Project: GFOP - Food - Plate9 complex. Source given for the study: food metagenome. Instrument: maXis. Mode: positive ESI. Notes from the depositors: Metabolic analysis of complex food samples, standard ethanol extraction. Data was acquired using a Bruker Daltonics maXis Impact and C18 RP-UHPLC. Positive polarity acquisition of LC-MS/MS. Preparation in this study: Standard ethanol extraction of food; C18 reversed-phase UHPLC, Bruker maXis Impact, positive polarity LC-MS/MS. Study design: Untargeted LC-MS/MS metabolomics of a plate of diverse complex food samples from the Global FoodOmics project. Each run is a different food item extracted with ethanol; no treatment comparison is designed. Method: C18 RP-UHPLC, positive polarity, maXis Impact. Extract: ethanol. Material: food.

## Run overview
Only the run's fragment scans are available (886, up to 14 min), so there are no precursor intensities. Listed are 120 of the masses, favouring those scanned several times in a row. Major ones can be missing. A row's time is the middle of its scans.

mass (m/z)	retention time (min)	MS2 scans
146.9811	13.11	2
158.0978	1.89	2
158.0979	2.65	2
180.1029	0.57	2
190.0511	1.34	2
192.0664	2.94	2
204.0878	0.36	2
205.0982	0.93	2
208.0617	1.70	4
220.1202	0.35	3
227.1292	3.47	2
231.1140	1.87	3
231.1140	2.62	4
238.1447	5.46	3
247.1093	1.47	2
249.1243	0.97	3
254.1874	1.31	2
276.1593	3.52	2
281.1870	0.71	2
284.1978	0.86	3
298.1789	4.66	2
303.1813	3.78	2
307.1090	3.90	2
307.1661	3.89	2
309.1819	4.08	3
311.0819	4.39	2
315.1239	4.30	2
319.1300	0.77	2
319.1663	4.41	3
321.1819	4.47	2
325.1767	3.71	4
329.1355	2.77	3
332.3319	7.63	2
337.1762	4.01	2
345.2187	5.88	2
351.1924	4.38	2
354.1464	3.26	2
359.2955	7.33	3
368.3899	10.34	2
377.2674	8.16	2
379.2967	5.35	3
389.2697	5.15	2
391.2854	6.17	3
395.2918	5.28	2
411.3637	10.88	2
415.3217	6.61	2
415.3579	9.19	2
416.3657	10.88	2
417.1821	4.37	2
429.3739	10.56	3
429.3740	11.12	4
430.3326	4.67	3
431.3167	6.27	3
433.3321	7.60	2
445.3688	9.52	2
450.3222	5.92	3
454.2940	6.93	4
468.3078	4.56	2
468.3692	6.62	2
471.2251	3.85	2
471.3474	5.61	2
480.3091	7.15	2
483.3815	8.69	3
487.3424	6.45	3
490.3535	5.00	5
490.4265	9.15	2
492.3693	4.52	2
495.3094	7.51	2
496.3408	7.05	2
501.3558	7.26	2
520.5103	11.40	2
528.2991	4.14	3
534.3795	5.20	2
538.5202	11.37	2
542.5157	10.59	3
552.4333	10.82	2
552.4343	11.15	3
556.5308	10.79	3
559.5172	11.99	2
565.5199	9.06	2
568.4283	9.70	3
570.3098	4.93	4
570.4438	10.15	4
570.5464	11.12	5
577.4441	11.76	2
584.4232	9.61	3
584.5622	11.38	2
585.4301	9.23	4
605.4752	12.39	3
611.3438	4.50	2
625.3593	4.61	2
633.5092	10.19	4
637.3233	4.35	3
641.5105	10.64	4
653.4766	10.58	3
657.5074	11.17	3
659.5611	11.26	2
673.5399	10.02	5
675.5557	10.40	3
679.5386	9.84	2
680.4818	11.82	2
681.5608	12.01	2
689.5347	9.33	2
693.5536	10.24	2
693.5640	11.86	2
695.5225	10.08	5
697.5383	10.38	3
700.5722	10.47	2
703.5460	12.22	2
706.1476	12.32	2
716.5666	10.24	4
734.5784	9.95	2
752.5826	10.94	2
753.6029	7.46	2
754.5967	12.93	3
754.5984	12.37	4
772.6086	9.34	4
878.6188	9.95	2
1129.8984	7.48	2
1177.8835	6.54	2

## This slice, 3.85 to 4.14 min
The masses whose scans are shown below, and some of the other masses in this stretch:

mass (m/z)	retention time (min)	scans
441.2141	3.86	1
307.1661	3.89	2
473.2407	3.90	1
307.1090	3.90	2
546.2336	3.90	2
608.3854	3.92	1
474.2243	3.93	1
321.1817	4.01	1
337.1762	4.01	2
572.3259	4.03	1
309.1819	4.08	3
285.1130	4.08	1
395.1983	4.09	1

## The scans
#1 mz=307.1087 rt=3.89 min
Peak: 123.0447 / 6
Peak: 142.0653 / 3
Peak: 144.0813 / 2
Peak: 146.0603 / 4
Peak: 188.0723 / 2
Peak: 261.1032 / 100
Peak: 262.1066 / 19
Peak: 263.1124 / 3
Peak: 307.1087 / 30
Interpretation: C18H15N2O3+; most likely C18H14N2O3 as [M+H]+. No structure assigned.
Fragment ions: 307.1087 = C18H15N2O3+ precursor; 261.1032 = C17H13N2O+ loss of CH2O2; 123.0447 = C7H7O2+ loss of C11H8N2O

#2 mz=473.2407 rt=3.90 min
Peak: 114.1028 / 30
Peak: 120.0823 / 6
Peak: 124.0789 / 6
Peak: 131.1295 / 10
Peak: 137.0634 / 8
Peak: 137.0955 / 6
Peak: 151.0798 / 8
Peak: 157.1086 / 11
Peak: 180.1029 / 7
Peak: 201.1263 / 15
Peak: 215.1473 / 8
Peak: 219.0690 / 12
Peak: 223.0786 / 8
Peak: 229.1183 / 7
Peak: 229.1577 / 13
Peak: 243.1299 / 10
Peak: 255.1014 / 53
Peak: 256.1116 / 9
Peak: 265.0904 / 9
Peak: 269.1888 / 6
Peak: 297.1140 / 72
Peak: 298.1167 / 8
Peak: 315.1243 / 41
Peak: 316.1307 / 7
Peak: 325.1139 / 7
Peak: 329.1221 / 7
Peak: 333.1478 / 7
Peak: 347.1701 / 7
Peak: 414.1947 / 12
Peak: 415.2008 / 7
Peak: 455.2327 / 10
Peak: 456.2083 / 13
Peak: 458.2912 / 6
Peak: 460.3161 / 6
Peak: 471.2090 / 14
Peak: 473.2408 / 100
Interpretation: Tentative composition C24H33N4O6+.
Fragment ions: 473.2408 = C24H33N4O6+ precursor; 455.2327 = C24H31N4O5+ loss of H2O; 415.2008 = C21H27N4O5+ loss of C3H6O; 414.1947 = C23H28NO6+ loss of CH5N3; 333.1478 = C17H21N2O5+ loss of C7H12N2O; 316.1307 = C16H18N3O4+ loss of C8H15NO2; 315.1243 = C18H19O5+ loss of C6H14N4O; 297.1140 = C18H17O4+ loss of C6H16N4O2; 269.1888 = C14H25N2O3+; 256.1116 = C16H16O3+•; 255.1014 = C14H13N3O2+•; 229.1577 = C14H19N3+•; 201.1263 = C12H15N3+•; 180.1029 = C10H14NO2+; 157.1086 = C6H13N4O+; 131.1295 = C5H15N4+; 120.0823 = C8H10N+; 114.1028 = C5H12N3+

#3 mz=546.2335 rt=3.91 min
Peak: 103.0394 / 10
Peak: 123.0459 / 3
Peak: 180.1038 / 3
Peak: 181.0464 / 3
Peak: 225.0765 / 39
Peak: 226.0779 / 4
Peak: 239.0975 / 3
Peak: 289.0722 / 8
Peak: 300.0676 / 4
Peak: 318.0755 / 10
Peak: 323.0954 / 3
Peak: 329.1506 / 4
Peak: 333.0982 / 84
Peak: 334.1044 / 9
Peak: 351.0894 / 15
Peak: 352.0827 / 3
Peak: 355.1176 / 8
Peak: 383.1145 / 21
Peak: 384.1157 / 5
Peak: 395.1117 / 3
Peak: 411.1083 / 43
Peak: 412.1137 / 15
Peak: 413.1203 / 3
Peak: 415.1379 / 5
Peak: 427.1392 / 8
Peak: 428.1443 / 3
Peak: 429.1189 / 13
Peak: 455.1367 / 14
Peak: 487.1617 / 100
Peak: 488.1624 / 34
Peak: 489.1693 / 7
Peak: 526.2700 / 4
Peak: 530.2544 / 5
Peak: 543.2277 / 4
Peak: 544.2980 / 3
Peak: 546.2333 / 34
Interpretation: Precursor loses C3H9N to 487.1617. By mass alone: 103.0394 C4H7O3+.

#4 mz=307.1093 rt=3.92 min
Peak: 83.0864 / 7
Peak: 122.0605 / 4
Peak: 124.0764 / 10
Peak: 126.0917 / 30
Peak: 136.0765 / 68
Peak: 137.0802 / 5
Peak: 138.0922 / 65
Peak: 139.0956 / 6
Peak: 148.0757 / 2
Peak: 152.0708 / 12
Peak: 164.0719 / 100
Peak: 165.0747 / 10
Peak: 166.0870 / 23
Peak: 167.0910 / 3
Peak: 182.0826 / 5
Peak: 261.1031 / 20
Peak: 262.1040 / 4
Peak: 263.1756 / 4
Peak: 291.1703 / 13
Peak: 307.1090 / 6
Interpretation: Composition C18H15N2O3+; not identified further.
Fragment ions: 307.1090 = C18H15N2O3+ precursor; 261.1031 = C17H13N2O+ loss of CH2O2; 164.0719 = C9H10NO2+ loss of C9H5NO; 152.0708 = C8H10NO2+ loss of C10H5NO; 136.0765 = C8H10NO+ loss of C10H5NO2; 122.0605 = C7H8NO+ loss of C11H7NO2

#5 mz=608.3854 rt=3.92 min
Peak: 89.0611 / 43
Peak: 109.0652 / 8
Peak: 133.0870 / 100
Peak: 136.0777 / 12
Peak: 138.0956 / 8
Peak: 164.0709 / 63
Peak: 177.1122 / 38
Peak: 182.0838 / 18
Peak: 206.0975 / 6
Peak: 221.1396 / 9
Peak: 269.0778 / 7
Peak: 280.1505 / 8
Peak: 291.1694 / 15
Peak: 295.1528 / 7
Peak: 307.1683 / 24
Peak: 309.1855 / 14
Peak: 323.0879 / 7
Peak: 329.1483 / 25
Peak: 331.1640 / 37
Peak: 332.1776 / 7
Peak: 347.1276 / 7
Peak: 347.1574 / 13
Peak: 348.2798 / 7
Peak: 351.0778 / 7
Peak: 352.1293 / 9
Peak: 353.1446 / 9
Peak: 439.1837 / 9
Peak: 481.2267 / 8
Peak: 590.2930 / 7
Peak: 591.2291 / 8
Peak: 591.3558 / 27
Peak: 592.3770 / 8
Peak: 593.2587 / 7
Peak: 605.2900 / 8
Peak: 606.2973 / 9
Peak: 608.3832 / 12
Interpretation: Tentative composition C26H58NO14+.
Fragment ions: 608.3832 = C26H58NO14+ precursor; 347.1574 = C12H27O11+; 331.1640 = C15H25NO7+•; 329.1483 = C15H23NO7+•; 309.1855 = C21H25O2+; 221.1396 = C10H21O5+; 206.0975 = C15H12N+; 164.0709 = C9H10NO2+; 133.0870 = C6H13O3+; 109.0652 = C7H9O+; 89.0611 = C4H9O2+

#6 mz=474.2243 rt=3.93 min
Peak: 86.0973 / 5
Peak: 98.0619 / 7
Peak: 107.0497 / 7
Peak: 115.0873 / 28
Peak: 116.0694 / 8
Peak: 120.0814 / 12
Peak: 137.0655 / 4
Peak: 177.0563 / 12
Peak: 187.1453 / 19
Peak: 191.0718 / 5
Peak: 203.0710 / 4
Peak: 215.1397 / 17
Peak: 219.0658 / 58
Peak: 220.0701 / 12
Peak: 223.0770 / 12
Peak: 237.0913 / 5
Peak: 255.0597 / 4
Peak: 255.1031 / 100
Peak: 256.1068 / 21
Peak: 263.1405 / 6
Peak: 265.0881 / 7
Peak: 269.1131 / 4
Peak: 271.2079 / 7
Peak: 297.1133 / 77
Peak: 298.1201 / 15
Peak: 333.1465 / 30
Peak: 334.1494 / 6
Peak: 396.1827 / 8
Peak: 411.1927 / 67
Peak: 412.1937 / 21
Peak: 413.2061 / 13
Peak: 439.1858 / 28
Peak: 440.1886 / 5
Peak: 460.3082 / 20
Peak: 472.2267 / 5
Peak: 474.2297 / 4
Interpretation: By mass alone: 120.0814 C8H10N+, 115.0873 C5H11N2O+, 86.0973 C5H12N+.

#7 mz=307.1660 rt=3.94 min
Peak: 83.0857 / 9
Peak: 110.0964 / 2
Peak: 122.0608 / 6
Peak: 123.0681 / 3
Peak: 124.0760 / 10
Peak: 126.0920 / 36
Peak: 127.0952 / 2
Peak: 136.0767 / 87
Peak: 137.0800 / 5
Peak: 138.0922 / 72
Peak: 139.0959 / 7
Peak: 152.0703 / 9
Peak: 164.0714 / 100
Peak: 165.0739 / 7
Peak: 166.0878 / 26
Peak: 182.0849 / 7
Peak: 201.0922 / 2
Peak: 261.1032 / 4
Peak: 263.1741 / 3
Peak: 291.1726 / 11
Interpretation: Tentative formulas, best first: C16H23N2O4+ 0.55. If right, neutral C16H22N2O4, [M+H]+. Under C16H23N2O4+: peaks explained: 166.0878 C9H12NO2+, 164.0714 C9H10NO2+, 138.0922 C8H12NO+, 136.0767 C8H10NO+, 126.0920 C7H12NO+, 124.0760 C7H10NO+, 122.0608 C7H8NO+, 83.0857 C6H11+.

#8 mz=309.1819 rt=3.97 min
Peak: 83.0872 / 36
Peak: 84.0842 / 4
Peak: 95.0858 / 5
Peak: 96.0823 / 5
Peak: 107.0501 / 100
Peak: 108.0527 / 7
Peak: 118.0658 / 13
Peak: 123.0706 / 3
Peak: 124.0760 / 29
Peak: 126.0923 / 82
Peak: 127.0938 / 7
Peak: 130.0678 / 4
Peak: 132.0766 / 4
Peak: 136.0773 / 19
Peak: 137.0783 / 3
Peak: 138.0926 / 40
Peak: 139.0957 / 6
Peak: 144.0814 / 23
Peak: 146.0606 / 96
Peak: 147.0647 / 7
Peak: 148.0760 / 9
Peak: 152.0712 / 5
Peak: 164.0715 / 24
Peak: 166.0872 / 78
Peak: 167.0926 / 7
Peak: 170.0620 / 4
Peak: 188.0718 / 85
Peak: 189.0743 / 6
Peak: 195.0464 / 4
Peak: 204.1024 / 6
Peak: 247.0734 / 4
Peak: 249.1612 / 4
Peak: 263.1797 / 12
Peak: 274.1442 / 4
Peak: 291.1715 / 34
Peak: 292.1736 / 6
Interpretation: Composition C16H25N2O4+; not identified further.
Fragment ions: 291.1715 = C16H23N2O3+ loss of H2O; 274.1442 = C16H20NO3+ loss of H2O + NH3; 249.1612 = C14H21N2O2+ loss of C2H4O2; 204.1024 = C12H14NO2+ loss of C4H11NO2; 166.0872 = C9H12NO2+ loss of C7H13NO2; 164.0715 = C9H10NO2+ loss of C7H15NO2; 152.0712 = C8H10NO2+ loss of C8H15NO2; 148.0760 = C9H10NO+ loss of C7H15NO3; 146.0606 = C9H8NO+ loss of C7H17NO3; 144.0814 = C10H10N+ loss of C6H15NO4; 138.0926 = C8H12NO+ loss of C8H13NO3; 136.0773 = C8H10NO+ loss of C8H15NO3; 126.0923 = C7H12NO+ loss of C9H13NO3; 124.0760 = C7H10NO+ loss of C9H15NO3; 118.0658 = C8H8N+ loss of C8H17NO4; 107.0501 = C7H7O+; 96.0823 = C6H10N+; 95.0858 = C7H11+

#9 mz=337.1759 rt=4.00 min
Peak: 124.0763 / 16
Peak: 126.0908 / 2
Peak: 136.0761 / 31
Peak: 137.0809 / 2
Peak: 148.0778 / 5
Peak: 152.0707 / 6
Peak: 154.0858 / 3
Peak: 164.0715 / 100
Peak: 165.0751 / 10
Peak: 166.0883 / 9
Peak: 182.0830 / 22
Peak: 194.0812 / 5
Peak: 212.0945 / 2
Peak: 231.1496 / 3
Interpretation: Tentative composition C17H25N2O5+. This scan alone may not settle the call.
Fragment ions: 194.0812 = C10H12NO3+ loss of C7H13NO2; 182.0830 = C9H12NO3+ loss of C8H13NO2; 166.0883 = C9H12NO2+ loss of C8H13NO3; 164.0715 = C9H10NO2+ loss of C8H15NO3; 152.0707 = C8H10NO2+ loss of C9H15NO3; 136.0761 = C8H10NO+; 124.0763 = C7H10NO+

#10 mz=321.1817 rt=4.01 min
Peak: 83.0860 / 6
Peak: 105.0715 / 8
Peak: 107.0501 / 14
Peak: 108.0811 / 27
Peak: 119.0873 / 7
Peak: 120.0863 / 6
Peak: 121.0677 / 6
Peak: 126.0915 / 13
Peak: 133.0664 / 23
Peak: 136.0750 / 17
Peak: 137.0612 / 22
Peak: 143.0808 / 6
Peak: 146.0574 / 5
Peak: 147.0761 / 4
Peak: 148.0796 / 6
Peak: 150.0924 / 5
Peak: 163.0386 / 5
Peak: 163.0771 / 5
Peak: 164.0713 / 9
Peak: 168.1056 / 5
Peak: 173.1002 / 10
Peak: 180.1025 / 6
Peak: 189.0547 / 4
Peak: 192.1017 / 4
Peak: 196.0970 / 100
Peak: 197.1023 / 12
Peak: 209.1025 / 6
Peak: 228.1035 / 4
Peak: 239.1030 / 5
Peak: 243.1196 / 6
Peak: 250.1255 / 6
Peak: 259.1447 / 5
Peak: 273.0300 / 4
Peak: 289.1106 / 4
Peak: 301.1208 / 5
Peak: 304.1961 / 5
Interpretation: Tentative composition C17H25N2O4+.
Fragment ions: 259.1447 = C15H19N2O2+ loss of C2H6O2; 250.1255 = C17H16NO+; 239.1030 = C11H15N2O4+ loss of C6H10; 228.1035 = C14H14NO2+; 196.0970 = C10H14NO3+ loss of C7H11NO; 189.0547 = C11H9O3+ loss of C6H16N2O; 180.1025 = C10H14NO2+ loss of C7H11NO2; 164.0713 = C9H10NO2+ loss of C8H15NO2; 163.0771 = C10H11O2+ loss of C7H14N2O2; 150.0924 = C9H12NO+ loss of C8H13NO3; 137.0612 = C8H9O2+ loss of C9H16N2O2; 133.0664 = C9H9O+ loss of C8H16N2O3; 126.0915 = C7H12NO+ loss of C10H13NO3; 108.0811 = C7H10N+; 107.0501 = C7H7O+; 105.0715 = C8H9+; 83.0860 = C6H11+

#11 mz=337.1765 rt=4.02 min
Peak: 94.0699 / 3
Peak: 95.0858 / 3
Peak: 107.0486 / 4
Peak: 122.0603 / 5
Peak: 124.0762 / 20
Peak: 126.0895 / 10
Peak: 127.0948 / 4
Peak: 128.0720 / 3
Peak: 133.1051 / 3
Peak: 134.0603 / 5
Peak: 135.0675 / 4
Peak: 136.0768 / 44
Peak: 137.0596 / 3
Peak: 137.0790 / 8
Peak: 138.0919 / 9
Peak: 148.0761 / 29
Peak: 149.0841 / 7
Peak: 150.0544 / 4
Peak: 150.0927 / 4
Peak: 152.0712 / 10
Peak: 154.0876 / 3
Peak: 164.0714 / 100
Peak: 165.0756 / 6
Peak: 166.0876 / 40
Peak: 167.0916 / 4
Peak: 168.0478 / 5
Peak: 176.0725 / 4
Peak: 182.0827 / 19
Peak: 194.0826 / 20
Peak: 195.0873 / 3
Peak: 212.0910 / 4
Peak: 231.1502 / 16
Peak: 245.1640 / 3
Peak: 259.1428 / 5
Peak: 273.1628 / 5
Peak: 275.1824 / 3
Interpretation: Tentative composition C17H25N2O5+.
Fragment ions: 273.1628 = C16H21N2O2+ loss of CH2O2 + H2O; 231.1502 = C14H19N2O+ loss of C3H6O4; 194.0826 = C10H12NO3+ loss of C7H13NO2; 182.0827 = C9H12NO3+ loss of C8H13NO2; 166.0876 = C9H12NO2+ loss of C8H13NO3; 164.0714 = C9H10NO2+ loss of C8H15NO3; 152.0712 = C8H10NO2+ loss of C9H15NO3; 148.0761 = C9H10NO+ loss of C8H15NO4; 138.0919 = C8H12NO+ loss of C9H13NO4; 136.0768 = C8H10NO+; 134.0603 = C8H8NO+; 124.0762 = C7H10NO+; 122.0603 = C7H8NO+

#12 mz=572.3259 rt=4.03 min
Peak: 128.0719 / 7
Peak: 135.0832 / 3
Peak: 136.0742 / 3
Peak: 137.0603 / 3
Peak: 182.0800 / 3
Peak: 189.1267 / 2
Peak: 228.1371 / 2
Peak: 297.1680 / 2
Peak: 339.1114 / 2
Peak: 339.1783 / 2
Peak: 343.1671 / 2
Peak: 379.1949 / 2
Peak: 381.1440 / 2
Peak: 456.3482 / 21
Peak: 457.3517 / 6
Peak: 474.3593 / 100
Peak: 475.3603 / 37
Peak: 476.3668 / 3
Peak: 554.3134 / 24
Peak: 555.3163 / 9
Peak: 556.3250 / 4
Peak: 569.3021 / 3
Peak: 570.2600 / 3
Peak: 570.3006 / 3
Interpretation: Tentative composition C29H50NO8S+.
Fragment ions: 474.3593 = C29H48NO4+ loss of H2O4S; 128.0719 = C6H10NO2+

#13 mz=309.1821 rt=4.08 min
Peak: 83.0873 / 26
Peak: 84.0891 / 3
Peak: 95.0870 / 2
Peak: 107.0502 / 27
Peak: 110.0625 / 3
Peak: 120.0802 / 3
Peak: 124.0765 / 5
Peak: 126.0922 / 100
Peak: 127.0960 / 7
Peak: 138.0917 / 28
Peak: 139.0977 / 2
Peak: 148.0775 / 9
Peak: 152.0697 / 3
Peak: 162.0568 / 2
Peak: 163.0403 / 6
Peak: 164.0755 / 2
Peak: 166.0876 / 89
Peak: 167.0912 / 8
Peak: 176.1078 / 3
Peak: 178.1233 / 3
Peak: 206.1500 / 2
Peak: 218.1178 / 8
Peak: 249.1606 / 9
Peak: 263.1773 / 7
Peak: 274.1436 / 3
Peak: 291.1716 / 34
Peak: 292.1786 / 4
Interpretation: Tentative composition C16H25N2O4+. This scan alone may not settle the call.
Fragment ions: 291.1716 = C16H23N2O3+ loss of H2O; 263.1773 = C15H23N2O2+ loss of CH2O2; 249.1606 = C14H21N2O2+ loss of C2H4O2; 218.1178 = C13H16NO2+ loss of C3H9NO2; 166.0876 = C9H12NO2+ loss of C7H13NO2; 163.0403 = C9H7O3+ loss of C7H18N2O; 148.0775 = C9H10NO+ loss of C7H15NO3; 138.0917 = C8H12NO+ loss of C8H13NO3; 126.0922 = C7H12NO+ loss of C9H13NO3; 124.0765 = C7H10NO+ loss of C9H15NO3; 107.0502 = C7H7O+

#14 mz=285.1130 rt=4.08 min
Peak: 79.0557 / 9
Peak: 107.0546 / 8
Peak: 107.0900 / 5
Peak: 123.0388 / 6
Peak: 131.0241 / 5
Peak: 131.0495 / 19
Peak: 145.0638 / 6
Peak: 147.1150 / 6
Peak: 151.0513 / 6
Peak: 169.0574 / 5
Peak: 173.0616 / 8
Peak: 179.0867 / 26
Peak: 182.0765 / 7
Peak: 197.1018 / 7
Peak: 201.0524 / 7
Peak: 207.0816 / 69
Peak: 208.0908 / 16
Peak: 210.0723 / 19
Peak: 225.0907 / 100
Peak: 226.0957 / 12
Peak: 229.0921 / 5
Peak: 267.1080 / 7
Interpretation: Tentative composition C17H17O4+. This spectrum alone may not be enough to confirm it.

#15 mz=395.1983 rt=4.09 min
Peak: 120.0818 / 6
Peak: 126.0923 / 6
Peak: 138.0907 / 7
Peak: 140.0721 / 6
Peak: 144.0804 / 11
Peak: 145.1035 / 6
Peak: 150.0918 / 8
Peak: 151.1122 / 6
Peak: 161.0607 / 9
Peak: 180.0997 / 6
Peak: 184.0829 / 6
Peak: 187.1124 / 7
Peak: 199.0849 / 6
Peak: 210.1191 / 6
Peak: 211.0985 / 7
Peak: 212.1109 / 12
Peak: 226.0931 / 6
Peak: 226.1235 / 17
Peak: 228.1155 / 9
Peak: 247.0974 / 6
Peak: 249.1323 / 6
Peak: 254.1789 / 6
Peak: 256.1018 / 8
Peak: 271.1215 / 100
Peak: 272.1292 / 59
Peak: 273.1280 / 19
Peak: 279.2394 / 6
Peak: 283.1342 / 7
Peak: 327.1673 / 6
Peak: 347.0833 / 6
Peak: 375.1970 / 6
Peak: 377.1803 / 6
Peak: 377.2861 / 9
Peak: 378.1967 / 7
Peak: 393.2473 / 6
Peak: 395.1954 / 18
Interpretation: Tentative composition C23H27N2O4+.
Fragment ions: 395.1954 = C23H27N2O4+ precursor; 283.1342 = C18H19O3+ loss of C5H8N2O; 272.1292 = C16H18NO3+ loss of C7H9NO; 271.1215 = C16H17NO3+•; 247.0974 = C14H15O4+ loss of C9H12N2; 226.1235 = C15H16NO+ loss of C8H11NO3; 211.0985 = C11H15O4+ loss of C12H12N2; 187.1124 = C13H15O+; 161.0607 = C10H9O2+; 151.1122 = C10H15O+; 150.0918 = C9H12NO+; 140.0721 = C7H10NO2+; 126.0923 = C7H12NO+; 120.0818 = C8H10N+

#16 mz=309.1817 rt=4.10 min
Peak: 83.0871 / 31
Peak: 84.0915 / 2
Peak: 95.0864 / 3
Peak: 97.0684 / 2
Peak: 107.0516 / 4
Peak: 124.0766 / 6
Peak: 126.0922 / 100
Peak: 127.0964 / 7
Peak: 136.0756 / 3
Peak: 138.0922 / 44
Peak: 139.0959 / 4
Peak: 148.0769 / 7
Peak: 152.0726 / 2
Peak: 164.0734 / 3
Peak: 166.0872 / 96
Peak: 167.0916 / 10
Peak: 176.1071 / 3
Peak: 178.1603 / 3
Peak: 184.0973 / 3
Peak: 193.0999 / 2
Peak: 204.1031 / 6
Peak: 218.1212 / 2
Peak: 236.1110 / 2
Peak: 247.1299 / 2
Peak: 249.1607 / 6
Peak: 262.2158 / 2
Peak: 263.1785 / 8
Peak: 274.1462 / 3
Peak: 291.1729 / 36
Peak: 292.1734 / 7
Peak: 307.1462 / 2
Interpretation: Tentative composition C16H25N2O4+. This scan alone may not settle the call.
Fragment ions: 291.1729 = C16H23N2O3+ loss of H2O; 263.1785 = C15H23N2O2+ loss of CH2O2; 249.1607 = C14H21N2O2+ loss of C2H4O2; 204.1031 = C12H14NO2+ loss of C4H11NO2; 166.0872 = C9H12NO2+ loss of C7H13NO2; 148.0769 = C9H10NO+ loss of C7H15NO3; 138.0922 = C8H12NO+ loss of C8H13NO3; 126.0922 = C7H12NO+ loss of C9H13NO3; 124.0766 = C7H10NO+ loss of C9H15NO3

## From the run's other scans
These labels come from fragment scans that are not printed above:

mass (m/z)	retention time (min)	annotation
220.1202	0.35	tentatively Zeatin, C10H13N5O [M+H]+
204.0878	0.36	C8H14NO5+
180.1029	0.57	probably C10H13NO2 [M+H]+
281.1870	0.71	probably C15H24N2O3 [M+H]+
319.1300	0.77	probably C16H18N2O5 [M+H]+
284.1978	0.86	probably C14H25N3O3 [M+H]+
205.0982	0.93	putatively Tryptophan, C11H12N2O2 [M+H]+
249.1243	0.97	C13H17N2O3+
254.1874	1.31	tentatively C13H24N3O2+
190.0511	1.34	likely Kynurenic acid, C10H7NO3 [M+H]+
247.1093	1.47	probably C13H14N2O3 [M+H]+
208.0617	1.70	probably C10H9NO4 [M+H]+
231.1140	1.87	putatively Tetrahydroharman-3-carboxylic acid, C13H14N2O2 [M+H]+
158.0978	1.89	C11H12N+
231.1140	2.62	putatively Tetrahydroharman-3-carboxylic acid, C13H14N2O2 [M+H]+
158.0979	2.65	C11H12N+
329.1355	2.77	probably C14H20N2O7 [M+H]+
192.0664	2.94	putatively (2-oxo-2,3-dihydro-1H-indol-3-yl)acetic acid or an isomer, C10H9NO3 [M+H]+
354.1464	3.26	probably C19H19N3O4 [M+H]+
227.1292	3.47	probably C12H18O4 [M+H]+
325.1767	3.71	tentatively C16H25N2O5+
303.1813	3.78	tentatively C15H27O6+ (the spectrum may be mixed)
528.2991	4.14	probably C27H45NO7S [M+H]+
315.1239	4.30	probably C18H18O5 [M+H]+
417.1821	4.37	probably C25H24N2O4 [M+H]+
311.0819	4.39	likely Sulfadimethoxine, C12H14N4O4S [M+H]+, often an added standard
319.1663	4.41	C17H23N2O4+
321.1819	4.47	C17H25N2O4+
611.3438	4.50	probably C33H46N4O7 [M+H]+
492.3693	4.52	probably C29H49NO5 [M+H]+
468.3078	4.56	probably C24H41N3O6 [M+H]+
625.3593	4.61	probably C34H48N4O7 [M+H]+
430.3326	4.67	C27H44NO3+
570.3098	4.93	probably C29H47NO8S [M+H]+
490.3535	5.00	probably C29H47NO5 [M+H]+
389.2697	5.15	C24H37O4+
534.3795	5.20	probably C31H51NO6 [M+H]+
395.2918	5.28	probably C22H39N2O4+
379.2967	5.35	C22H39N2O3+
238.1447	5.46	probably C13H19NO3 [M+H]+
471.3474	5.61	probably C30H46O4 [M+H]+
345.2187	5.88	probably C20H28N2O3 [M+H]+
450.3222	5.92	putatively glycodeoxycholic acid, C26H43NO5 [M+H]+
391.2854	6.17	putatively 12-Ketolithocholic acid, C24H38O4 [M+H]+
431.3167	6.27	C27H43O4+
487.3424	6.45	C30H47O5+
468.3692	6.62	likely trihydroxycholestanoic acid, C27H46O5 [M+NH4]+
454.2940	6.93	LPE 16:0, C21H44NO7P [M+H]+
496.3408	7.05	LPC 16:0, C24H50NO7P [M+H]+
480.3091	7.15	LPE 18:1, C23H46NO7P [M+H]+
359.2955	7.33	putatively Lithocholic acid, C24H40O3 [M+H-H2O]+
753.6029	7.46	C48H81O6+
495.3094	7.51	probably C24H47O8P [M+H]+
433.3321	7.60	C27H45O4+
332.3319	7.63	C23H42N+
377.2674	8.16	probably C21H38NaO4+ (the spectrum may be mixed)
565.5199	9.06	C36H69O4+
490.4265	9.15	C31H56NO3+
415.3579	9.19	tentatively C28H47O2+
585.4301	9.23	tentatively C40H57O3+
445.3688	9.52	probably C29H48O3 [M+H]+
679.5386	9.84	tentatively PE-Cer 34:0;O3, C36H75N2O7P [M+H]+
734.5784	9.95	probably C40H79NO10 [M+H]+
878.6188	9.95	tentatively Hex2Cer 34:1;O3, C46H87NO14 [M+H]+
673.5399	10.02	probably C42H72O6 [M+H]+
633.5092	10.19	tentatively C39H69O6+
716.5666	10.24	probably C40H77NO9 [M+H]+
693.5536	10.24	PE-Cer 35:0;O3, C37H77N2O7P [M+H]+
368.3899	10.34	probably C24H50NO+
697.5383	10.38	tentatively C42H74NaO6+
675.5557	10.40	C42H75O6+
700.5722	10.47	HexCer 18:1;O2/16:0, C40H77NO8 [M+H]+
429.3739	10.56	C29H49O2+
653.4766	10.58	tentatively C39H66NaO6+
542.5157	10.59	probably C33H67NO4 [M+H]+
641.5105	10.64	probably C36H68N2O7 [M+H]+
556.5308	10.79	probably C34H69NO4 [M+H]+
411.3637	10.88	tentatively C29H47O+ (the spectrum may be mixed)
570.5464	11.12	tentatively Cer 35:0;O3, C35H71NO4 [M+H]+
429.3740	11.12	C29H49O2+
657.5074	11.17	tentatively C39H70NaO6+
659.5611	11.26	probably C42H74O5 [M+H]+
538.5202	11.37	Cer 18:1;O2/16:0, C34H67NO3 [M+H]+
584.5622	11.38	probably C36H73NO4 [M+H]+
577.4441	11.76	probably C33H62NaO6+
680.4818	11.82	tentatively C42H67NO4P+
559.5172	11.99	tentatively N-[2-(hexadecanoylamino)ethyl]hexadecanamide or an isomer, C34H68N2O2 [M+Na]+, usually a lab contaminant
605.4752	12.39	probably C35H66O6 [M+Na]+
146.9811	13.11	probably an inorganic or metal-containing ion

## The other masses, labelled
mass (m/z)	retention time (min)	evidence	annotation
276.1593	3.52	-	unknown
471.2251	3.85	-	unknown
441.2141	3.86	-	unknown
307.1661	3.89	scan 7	unknown
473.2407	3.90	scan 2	tentatively C24H33N4O6+
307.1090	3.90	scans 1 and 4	probably C18H14N2O3 [M+H]+
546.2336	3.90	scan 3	unknown
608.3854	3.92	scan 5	tentatively C26H58NO14+
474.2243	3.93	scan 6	unknown
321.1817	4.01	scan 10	tentatively C17H25N2O4+
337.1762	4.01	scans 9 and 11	tentatively C17H25N2O5+
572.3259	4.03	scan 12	tentatively C29H50NO8S+
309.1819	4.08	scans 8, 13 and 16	C16H25N2O4+
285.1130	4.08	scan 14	tentatively C17H17O4+
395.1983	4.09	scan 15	tentatively C23H27N2O4+
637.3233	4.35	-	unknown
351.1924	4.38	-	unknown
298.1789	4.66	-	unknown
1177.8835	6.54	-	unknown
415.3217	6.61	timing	probably [M+H-2H2O]+ of the molecule that gives 468.3692 (likely trihydroxycholestanoic acid)
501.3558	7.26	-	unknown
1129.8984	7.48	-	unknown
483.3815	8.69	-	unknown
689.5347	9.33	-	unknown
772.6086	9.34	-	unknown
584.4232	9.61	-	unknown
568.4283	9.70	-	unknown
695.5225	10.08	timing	probably [M+Na]+ of the molecule that gives 673.5399 (C42H72O6)
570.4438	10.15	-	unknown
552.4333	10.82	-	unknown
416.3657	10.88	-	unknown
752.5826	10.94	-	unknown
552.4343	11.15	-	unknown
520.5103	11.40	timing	probably [M+H-H2O]+ of the molecule that gives 538.5202 (Cer 18:1;O2/16:0)
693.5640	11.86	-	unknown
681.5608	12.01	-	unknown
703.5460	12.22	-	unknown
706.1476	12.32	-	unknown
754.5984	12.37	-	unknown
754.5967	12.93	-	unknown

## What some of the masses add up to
- At 6.62 min, 2 masses probably come from one molecule, likely trihydroxycholestanoic acid (C27H46O5): 468.3692 [M+NH4]+ and 415.3217 [M+H-2H2O]+.
- At 10.02 min, 2 masses probably come from one molecule, C42H72O6: 673.5399 [M+H]+ and 695.5225 [M+Na]+.
- At 11.37 min, 2 masses probably come from one molecule, Cer 18:1;O2/16:0 (C34H67NO3): 538.5202 [M+H]+ and 520.5103 [M+H-H2O]+.